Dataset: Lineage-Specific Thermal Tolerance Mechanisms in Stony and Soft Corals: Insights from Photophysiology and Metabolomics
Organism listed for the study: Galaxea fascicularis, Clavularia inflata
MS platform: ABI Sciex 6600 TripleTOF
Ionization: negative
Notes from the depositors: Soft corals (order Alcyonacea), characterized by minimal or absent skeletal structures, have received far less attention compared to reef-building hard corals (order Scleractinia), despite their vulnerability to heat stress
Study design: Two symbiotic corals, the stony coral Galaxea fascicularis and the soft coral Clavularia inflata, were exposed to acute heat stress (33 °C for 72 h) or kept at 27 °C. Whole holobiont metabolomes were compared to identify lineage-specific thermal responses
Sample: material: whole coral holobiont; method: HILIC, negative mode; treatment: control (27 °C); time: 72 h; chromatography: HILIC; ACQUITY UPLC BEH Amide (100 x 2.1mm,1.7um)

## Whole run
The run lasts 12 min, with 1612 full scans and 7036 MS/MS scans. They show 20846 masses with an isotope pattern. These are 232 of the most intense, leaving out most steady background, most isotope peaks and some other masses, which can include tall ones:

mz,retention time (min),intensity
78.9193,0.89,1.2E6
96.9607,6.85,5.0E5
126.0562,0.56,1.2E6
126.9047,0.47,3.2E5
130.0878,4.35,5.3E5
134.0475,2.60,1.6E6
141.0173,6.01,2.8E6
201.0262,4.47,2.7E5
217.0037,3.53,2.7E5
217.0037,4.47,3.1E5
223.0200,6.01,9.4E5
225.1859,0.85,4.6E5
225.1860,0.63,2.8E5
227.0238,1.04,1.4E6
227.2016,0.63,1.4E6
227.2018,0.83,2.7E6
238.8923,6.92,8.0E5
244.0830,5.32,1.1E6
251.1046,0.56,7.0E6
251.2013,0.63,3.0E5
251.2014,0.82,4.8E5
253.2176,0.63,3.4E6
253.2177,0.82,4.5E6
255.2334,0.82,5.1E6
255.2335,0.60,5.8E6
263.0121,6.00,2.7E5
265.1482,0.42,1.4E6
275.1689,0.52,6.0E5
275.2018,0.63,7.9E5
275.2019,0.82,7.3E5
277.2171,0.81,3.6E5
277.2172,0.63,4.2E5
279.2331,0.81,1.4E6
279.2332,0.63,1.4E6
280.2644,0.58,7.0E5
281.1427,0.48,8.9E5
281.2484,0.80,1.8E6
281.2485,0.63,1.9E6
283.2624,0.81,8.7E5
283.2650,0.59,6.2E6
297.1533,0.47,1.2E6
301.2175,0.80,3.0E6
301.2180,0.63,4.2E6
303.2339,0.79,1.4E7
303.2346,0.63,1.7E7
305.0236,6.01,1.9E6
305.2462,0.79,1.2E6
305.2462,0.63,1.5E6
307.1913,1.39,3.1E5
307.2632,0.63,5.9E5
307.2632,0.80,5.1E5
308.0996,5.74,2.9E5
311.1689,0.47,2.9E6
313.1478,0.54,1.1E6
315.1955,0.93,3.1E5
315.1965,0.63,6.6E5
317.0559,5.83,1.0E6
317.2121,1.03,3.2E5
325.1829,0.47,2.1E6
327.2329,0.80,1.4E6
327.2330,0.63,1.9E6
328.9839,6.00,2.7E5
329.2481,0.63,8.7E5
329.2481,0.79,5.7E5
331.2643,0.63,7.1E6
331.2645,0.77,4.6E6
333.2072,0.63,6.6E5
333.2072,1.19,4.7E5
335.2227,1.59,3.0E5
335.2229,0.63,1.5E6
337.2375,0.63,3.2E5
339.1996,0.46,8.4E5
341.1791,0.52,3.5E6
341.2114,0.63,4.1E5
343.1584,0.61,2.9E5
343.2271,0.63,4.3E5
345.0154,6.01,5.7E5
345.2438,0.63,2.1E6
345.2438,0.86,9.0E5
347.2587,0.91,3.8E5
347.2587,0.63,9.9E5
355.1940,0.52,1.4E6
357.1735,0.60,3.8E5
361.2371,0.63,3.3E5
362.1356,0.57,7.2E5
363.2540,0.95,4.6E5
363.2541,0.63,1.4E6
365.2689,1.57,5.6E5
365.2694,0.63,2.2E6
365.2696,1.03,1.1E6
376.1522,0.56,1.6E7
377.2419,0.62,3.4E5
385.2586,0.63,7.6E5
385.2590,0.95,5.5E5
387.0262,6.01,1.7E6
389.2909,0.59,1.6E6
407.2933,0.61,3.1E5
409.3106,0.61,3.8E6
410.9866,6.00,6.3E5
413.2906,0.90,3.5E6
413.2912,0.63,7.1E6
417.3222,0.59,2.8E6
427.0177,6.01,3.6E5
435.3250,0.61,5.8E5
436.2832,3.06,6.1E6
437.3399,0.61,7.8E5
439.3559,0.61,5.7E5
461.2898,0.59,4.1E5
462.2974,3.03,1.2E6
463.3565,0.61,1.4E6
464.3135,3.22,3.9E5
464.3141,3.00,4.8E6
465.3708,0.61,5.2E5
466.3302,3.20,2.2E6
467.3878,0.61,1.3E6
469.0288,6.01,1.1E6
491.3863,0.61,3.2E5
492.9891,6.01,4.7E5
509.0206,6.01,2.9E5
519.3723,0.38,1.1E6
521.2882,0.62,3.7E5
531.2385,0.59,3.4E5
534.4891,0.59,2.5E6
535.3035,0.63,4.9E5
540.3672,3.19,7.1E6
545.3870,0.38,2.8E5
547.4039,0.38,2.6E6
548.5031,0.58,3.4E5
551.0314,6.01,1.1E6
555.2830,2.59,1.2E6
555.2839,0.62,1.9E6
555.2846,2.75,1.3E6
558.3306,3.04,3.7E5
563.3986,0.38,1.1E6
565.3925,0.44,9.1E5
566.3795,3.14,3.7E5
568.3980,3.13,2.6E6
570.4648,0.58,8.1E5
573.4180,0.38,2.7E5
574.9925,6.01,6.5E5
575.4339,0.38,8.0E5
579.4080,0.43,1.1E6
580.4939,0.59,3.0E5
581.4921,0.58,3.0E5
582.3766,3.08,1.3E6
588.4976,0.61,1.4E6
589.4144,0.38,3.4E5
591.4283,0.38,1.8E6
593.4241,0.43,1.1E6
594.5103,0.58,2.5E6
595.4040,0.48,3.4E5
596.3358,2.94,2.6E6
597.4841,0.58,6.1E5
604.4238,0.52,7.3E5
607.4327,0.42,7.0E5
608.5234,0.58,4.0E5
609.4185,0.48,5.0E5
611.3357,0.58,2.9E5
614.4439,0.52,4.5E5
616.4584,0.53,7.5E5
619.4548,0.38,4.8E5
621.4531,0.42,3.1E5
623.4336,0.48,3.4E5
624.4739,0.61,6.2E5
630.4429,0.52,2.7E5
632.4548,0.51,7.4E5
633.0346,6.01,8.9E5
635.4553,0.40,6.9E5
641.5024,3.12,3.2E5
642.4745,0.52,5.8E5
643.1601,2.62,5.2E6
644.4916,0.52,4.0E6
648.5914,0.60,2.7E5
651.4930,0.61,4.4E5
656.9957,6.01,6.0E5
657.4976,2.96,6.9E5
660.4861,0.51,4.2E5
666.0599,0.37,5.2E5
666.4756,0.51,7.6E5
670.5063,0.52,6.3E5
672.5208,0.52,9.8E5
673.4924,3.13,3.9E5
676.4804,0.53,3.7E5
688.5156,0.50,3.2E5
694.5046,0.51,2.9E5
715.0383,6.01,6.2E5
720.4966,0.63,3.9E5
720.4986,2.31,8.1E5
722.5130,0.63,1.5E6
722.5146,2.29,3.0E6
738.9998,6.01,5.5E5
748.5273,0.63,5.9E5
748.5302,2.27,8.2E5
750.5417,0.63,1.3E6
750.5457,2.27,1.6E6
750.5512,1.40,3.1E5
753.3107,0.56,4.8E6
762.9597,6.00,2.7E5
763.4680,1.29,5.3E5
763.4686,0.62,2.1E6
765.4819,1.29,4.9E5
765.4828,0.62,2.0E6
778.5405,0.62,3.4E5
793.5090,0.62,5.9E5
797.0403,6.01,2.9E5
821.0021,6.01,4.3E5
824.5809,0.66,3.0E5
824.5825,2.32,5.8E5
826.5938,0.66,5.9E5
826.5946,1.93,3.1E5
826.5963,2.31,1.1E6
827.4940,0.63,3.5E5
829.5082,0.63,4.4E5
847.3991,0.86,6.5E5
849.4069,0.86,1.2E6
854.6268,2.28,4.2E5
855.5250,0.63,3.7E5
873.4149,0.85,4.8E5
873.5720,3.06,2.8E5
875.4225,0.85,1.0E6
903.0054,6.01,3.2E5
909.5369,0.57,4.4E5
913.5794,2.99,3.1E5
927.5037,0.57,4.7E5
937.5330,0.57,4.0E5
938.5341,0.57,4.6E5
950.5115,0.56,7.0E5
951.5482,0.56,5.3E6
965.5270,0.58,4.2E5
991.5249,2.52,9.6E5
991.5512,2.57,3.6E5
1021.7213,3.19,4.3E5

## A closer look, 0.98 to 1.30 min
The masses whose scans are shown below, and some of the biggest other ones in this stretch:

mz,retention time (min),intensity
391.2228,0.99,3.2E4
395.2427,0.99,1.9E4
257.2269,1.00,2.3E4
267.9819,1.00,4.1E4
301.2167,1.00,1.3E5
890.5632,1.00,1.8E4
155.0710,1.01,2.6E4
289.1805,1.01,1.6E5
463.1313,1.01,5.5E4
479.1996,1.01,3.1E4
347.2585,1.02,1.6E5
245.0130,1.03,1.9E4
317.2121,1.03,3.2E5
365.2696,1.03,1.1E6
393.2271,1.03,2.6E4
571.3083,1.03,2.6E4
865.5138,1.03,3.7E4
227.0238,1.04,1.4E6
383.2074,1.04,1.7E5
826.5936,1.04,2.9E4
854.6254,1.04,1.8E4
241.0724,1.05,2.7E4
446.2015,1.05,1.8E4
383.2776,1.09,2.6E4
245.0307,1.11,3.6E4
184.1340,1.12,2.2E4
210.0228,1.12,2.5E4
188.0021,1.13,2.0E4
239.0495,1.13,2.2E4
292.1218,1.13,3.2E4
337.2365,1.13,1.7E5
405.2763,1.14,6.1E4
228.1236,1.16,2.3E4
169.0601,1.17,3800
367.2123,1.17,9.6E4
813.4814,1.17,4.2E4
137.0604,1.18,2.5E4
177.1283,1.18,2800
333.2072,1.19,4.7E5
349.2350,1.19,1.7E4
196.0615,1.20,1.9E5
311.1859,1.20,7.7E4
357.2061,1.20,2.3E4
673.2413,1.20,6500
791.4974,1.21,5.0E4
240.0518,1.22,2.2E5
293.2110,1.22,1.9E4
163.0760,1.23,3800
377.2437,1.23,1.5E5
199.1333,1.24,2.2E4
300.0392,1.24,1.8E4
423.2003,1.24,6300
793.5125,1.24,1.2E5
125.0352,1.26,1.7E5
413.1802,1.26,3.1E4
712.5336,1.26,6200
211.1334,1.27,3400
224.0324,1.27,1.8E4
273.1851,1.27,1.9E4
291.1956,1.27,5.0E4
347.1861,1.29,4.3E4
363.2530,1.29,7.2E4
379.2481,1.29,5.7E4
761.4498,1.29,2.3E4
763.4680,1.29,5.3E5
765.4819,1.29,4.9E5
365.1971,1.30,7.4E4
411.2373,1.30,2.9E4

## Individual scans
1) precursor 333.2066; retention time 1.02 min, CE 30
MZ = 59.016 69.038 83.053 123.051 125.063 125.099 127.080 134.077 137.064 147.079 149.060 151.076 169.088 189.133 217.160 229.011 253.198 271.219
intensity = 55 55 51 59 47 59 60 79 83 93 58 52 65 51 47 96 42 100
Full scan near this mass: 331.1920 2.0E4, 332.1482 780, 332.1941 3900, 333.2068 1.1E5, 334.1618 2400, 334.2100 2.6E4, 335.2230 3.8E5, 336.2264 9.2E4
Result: C20H29O4-; most likely C20H30O4 as [M-H]-. No structure assigned. Some main peaks are unassigned, so the spectrum may be mixed.

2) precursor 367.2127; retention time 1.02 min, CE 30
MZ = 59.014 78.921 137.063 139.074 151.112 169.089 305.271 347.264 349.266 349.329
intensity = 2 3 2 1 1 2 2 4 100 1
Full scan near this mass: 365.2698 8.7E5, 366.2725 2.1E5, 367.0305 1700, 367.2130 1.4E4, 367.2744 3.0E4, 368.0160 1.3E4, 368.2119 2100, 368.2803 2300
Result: Ion formula C20H31O6-; adduct and structure open. This scan alone may not settle the call. Some main peaks are unassigned, so the spectrum may be mixed. The spectrum may be mixed.

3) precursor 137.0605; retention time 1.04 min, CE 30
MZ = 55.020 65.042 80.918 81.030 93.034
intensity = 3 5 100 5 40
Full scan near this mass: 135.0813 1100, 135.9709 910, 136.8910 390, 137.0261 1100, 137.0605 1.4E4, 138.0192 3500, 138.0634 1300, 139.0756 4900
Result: Best ion formula, uncertain: C8H9O2-. Some main peaks are unassigned, so the spectrum may be mixed.

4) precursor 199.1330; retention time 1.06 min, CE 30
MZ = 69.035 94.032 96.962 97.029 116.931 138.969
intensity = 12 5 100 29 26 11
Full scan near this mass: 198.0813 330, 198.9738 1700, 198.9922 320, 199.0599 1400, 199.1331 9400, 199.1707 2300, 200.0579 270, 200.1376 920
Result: Best ion formula, uncertain: C11H19O3-. This scan alone may not settle the call. Some main peaks are unassigned, so the spectrum may be mixed.

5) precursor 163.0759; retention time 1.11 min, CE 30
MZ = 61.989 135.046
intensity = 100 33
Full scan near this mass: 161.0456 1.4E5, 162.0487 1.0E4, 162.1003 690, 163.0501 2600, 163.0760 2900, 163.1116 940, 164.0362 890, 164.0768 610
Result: Best ion formula, uncertain: C10H11O2-. This ion alone may not settle the call. Some main peaks are unassigned, so the spectrum may be mixed. The spectrum may be mixed.

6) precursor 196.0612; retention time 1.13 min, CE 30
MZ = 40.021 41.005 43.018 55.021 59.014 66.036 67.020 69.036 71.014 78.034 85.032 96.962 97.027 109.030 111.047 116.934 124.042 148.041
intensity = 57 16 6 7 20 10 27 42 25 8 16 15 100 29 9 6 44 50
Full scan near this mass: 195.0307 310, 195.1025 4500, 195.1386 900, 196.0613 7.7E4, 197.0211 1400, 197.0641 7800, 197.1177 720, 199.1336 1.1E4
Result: Best ion formula, uncertain: C9H10NO4-. This scan alone may not settle the call. Some main peaks are unassigned, so the spectrum may be mixed.

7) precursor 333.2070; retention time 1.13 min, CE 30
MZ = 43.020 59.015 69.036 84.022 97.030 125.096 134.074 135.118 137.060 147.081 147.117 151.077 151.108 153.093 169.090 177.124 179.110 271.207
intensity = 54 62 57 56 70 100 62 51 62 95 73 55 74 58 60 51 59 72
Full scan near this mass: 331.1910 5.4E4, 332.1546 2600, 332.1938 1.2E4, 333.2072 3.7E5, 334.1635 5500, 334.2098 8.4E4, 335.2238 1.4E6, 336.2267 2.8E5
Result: C20H29O4-; most likely C20H30O4 as [M-H]-. No structure assigned. This scan alone may not settle the call.
Assigned peaks:
  271.207: C19H27O- loss of CH2O3
  153.093: C9H13O2-
  151.077: C9H11O2-
  147.081: C10H11O-
  137.060: C8H9O2-
  135.118: C10H15-
  134.074: C9H10O-•
  97.030: C5H5O2-
  43.020: C2H3O-

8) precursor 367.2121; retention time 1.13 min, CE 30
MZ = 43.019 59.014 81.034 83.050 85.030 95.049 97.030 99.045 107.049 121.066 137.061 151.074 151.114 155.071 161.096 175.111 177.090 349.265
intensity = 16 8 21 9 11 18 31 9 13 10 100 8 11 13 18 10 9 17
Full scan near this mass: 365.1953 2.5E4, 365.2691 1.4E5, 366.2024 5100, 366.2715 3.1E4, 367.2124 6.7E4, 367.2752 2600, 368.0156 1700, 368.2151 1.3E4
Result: C20H31O6-; most likely C20H32O6 as [M-H]-. No structure assigned.
Assigned peaks:
  155.071: C8H11O3-
  137.061: C8H9O2-
  121.066: C8H9O-
  107.049: C7H7O-
  99.045: C5H7O2-
  97.030: C5H5O2-
  85.030: C4H5O2-
  83.050: C5H7O-
  81.034: C5H5O-
  59.014: C2H3O2-
  43.019: C2H3O-

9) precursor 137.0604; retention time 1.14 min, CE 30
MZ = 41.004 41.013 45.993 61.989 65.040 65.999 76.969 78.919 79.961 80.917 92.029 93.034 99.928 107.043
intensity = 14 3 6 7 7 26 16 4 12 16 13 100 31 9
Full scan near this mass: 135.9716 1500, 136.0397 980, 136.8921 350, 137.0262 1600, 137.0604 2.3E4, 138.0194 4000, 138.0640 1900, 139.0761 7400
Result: Comes out with scan 7, whose fragments include this mass, so it may be a piece broken off in the ion source. From this scan alone: C8H9O2-; most likely C8H10O2 as [M-H]-. No structure assigned.
Assigned peaks:
  93.034: C6H5O- loss of C2H4O
  65.040: C5H5- loss of C3H4O2
  41.004: C2HO- loss of C6H8O
Chance of each structure for C8H10O2 [M-H]-:
  4-Hydroxyphenylethanol, OCCc1ccc(O)cc1, p=0.43
  something else, p=0.57

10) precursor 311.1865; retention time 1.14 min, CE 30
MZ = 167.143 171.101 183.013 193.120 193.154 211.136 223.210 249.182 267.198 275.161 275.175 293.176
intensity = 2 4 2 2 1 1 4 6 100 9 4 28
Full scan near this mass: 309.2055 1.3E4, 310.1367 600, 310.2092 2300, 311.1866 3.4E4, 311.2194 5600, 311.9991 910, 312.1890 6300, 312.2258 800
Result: Best ion formula, uncertain: C17H27O5-. This ion alone may not settle the call.
Assigned peaks:
  293.176: C17H25O4- loss of H2O
  267.198: C16H27O3- loss of CO2

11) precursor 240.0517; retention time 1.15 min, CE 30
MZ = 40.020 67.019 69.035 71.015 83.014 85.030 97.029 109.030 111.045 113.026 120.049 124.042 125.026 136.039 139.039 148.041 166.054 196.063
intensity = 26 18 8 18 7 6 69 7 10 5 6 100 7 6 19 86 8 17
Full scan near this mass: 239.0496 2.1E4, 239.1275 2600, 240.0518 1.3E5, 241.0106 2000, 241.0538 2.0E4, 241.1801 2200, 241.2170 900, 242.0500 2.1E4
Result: Precursor loses CO2 to 196.063. Low-mass fragments fit 109.030 C6H5O2-, 85.030 C4H5O2-, 83.014 C4H3O2-, 69.035 C4H5O-.

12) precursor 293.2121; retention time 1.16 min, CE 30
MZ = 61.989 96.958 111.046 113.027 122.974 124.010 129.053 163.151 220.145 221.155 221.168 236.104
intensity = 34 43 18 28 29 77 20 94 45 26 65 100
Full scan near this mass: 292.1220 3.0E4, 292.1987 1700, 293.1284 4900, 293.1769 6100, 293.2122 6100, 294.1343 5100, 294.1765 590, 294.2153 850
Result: Best ion formula, uncertain: C18H29O3-. The spectrum may be mixed.

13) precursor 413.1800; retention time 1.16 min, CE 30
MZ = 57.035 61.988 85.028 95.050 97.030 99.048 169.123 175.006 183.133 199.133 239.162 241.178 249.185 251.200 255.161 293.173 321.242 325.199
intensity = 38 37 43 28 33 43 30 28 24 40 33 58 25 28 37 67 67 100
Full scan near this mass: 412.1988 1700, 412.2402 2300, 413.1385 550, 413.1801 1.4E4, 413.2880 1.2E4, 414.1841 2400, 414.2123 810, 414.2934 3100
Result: Low-mass fragments fit 97.030 C5H5O2-, 57.035 C3H5O-.

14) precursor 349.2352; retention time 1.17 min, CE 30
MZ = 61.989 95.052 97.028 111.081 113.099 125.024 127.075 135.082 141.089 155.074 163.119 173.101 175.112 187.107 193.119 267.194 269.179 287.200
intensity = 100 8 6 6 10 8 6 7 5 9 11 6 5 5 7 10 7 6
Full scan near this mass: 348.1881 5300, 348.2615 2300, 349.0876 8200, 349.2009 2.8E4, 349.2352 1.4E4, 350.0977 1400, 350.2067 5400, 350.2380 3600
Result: Ranked ion formulas (unconfirmed): C16H33N2O6-, score 0.13. Low-mass fragments fit 135.082 C9H11O-, 125.024 C6H5O3-. The spectrum may be mixed.

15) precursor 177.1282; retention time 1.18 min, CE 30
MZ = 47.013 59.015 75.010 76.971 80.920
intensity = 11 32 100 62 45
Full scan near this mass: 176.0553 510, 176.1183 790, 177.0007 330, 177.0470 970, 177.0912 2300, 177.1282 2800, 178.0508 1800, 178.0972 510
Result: Best ion formula, uncertain: C12H17O-. Some main peaks are unassigned, so the spectrum may be mixed. The spectrum may be mixed.

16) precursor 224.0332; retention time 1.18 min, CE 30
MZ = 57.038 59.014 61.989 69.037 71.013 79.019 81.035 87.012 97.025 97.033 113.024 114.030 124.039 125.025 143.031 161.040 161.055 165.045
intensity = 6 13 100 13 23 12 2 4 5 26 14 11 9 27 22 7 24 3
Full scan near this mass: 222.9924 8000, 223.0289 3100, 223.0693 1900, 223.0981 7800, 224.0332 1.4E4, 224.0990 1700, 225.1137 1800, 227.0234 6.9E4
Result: Best ion formula, uncertain: C7H11ClNO5-. This scan alone may not settle the call.
Assigned peaks:
  125.025: C6H5O3-
  113.024: C5H5O3-
  79.019: C5H3O-
  59.014: C2H3O2-

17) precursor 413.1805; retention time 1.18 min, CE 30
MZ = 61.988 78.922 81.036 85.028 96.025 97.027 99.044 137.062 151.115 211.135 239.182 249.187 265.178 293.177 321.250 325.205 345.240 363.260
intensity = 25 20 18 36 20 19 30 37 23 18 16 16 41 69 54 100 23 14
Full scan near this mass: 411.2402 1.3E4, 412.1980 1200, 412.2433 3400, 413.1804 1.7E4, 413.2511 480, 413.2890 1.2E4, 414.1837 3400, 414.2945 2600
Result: No confident match or formula.

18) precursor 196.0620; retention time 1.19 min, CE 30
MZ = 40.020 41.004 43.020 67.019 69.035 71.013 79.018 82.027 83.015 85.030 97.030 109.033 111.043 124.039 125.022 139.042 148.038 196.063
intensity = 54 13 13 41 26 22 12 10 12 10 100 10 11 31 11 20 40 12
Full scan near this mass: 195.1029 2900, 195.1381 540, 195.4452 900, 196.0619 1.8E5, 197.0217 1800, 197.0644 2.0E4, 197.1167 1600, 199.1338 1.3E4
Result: Ion formula C9H10NO4-; adduct and structure open.
Assigned peaks:
  196.063: C9H10NO4- (precursor)
  124.039: C6H6NO2- loss of C3H4O2
  97.030: C5H5O2- loss of C4H5NO2
  85.030: C4H5O2-
  79.018: C5H3O-
  71.013: C3H3O2-
  69.035: C4H5O-
  67.019: C4H3O-
  43.020: C2H3O-
  41.004: C2HO-
  40.020: C2H2N-

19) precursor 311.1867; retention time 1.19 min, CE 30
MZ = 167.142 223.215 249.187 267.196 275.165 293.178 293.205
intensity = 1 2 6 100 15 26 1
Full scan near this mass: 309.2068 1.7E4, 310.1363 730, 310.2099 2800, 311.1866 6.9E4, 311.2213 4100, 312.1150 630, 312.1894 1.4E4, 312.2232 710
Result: C17H27O5-; most likely C17H28O5 as [M-H]-. No structure assigned.
Assigned peaks:
  275.165: C17H23O3- loss of 2 H2O
  267.196: C16H27O3- loss of CO2
Chance of each structure for C17H28O5 [M-H]-:
  11-(2-hydroxy-3,4-dimethyl-5-oxofuran-2-yl)undecanoic acid, CC1=C(C)C(O)(CCCCCCCCCCC(=O)O)OC1=O, p=0.35
  something else, p=0.65

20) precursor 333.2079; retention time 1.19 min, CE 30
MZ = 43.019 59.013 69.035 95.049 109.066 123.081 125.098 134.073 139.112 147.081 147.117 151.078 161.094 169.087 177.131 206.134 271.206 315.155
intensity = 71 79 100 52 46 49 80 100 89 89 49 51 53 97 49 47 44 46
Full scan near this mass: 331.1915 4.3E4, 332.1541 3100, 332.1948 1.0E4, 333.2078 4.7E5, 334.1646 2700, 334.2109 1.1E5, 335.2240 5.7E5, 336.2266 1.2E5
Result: C20H29O4-; most likely C20H30O4 as [M-H]-. No structure assigned.
Assigned peaks:
  271.206: C19H27O- loss of CH2O3
  169.087: C9H13O3-
  147.117: C11H15-
  147.081: C10H11O-
  139.112: C9H15O-
  125.098: C8H13O-
  123.081: C8H11O-
  109.066: C7H9O-
  95.049: C6H7O-
  69.035: C4H5O-
  59.013: C2H3O2-
  43.019: C2H3O-

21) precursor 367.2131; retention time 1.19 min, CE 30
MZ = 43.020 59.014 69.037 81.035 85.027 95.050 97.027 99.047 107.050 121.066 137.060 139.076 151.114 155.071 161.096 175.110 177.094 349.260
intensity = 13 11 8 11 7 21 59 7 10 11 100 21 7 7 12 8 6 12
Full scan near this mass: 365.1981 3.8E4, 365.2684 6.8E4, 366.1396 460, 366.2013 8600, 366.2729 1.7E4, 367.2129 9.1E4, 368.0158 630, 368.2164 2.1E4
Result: C20H31O6-; most likely C20H32O6 as [M-H]-. No structure assigned.
Assigned peaks:
  161.096: C11H13O-
  155.071: C8H11O3-
  139.076: C8H11O2-
  137.060: C8H9O2-
  121.066: C8H9O-
  107.050: C7H7O-
  95.050: C6H7O-
  81.035: C5H5O-
  59.014: C2H3O2-
  43.020: C2H3O-

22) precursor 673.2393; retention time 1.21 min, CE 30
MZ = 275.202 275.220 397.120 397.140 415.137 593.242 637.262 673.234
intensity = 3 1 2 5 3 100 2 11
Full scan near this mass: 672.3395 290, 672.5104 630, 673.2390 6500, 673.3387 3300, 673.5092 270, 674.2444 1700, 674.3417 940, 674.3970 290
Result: Ranked ion formulas (unconfirmed): C35H42ClO11-, score 0.08.

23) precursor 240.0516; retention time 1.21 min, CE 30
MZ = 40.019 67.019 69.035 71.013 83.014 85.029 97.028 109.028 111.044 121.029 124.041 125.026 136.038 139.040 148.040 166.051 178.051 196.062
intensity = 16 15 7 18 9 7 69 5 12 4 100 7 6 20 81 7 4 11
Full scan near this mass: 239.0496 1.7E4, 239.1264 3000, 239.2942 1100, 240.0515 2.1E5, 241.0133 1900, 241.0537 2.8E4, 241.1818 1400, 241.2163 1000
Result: C10H10NO6-; most likely C10H11NO6 as [M-H]-. No structure assigned.
Assigned peaks:
  196.062: C9H10NO4- loss of CO2
  178.051: C9H8NO3- loss of CH2O3
  166.051: C8H8NO3- loss of C2H2O3
  148.040: C8H6NO2- loss of C2H4O4
  139.040: C7H7O3-
  124.041: C6H6NO2-
  121.029: C7H5O2-
  85.029: C4H5O2-
  83.014: C4H3O2-
  71.013: C3H3O2-
  69.035: C4H5O-
  67.019: C4H3O-
  40.019: C2H2N-

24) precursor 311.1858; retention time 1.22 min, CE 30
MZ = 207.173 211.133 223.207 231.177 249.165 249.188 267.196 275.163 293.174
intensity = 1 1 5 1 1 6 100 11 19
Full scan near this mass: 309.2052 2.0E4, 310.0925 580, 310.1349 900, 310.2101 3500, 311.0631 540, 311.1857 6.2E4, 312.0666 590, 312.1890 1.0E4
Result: C17H27O5-; most likely C17H28O5 as [M-H]-. No structure assigned.
Assigned peaks:
  293.174: C17H25O4- loss of H2O
  267.196: C16H27O3- loss of CO2
  223.207: C15H27O- loss of C2O4
Chance of each structure for C17H28O5 [M-H]-:
  11-(2-hydroxy-3,4-dimethyl-5-oxofuran-2-yl)undecanoic acid, CC1=C(C)C(O)(CCCCCCCCCCC(=O)O)OC1=O, p=0.35
  something else, p=0.65

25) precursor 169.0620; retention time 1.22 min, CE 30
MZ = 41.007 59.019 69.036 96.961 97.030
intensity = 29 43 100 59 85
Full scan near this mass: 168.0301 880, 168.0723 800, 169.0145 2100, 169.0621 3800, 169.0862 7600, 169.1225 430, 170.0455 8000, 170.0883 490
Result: C7H9N2O3-; most likely C7H10N2O3 as [M-H]-. No structure assigned. Some main peaks are unassigned, so the spectrum may be mixed. The spectrum may be mixed.

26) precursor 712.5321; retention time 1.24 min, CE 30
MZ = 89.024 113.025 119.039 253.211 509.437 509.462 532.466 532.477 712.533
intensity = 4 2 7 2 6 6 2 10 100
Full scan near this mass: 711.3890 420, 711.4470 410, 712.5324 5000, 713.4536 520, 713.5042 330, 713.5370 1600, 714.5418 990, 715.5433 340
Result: Ion formula C40H74NO9-; adduct and structure open. This scan alone may not settle the call.

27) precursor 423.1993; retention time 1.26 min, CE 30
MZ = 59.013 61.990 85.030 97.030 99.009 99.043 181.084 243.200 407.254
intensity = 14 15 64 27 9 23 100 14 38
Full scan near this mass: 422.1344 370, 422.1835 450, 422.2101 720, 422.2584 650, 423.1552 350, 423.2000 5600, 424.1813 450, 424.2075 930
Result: Best ion formula, uncertain: C20H30F3O6-. This ion alone may not settle the call.
Assigned peaks:
  99.043: C3H6F3-
  99.009: C4H3O3-
  85.030: C4H5O2-
  59.013: C2H3O2-

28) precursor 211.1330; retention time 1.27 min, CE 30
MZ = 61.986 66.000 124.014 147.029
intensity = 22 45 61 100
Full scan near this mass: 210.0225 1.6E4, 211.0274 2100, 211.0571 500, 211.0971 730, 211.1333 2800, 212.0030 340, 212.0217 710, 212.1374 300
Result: Best ion formula, uncertain: C12H19O3-. Possibly formed in the source. Some main peaks are unassigned, so the spectrum may be mixed. The spectrum may be mixed.

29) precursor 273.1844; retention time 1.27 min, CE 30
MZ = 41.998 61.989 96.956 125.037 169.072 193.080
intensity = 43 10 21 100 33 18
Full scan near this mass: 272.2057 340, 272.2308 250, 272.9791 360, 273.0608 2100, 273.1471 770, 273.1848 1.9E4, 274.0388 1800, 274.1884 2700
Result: Best ion formula, uncertain: C18H25O2-. This ion alone may not settle the call. Some main peaks are unassigned, so the spectrum may be mixed.

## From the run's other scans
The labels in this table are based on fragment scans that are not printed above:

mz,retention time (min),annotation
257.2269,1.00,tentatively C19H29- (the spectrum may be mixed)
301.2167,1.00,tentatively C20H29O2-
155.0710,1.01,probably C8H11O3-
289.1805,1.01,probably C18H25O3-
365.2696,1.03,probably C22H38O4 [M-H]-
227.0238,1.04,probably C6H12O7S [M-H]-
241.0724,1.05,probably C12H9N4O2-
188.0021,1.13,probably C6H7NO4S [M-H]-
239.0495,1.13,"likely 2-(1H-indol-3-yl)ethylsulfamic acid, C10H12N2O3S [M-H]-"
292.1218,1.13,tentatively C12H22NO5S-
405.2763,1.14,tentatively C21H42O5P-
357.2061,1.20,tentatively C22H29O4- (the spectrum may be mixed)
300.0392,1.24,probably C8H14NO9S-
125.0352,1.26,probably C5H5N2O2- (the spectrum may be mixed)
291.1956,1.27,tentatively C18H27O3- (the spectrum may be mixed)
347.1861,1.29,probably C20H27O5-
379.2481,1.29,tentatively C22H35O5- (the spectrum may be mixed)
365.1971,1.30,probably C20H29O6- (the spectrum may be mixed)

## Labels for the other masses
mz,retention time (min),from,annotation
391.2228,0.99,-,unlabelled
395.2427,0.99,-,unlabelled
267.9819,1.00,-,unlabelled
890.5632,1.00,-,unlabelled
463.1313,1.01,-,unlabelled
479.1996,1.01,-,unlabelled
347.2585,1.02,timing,probably [M-H-H2O]- of the molecule that gives 365.2696 (C22H38O4)
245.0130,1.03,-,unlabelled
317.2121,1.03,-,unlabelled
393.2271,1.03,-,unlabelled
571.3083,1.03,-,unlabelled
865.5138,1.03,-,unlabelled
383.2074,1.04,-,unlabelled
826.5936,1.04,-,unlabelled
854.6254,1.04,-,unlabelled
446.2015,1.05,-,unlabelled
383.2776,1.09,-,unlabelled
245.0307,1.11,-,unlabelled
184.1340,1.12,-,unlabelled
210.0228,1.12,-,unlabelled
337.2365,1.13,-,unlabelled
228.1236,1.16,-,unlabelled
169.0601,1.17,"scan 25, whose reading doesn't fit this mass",unlabelled
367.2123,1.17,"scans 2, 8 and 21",probably C20H32O6 [M-H]-
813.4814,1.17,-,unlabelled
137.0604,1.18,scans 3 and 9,probably C8H10O2 [M-H]-
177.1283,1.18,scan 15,tentatively C12H17O- (the spectrum may be mixed)
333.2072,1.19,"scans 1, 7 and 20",probably C20H30O4 [M-H]- (the spectrum may be mixed)
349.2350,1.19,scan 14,unlabelled
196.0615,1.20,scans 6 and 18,tentatively C9H10NO4- (the spectrum may be mixed)
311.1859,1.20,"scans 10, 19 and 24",probably C17H28O5 [M-H]-
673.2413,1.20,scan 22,unlabelled
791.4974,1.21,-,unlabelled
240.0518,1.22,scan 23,probably C10H11NO6 [M-H]-
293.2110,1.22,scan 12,tentatively C18H29O3- (the spectrum may be mixed)
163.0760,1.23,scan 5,tentatively C10H11O2- (the spectrum may be mixed)
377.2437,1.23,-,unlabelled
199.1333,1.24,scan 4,tentatively C11H19O3- (the spectrum may be mixed)
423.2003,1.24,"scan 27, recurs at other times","tentatively C20H30F3O6- (perhaps background, or a peak's tail)"
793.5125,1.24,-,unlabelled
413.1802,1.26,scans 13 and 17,unlabelled
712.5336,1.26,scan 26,probably C40H74NO9-
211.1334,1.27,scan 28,tentatively C12H19O3- (the spectrum may be mixed)
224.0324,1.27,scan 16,tentatively C7H11ClNO5-
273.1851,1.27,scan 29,tentatively C18H25O2- (the spectrum may be mixed)
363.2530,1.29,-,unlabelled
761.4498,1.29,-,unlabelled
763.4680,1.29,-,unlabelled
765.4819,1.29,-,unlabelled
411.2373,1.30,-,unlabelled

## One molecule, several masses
- At 1.03 min, 2 masses probably come from one molecule, C22H38O4: 365.2696 [M-H]- and 347.2585 [M-H-H2O]-.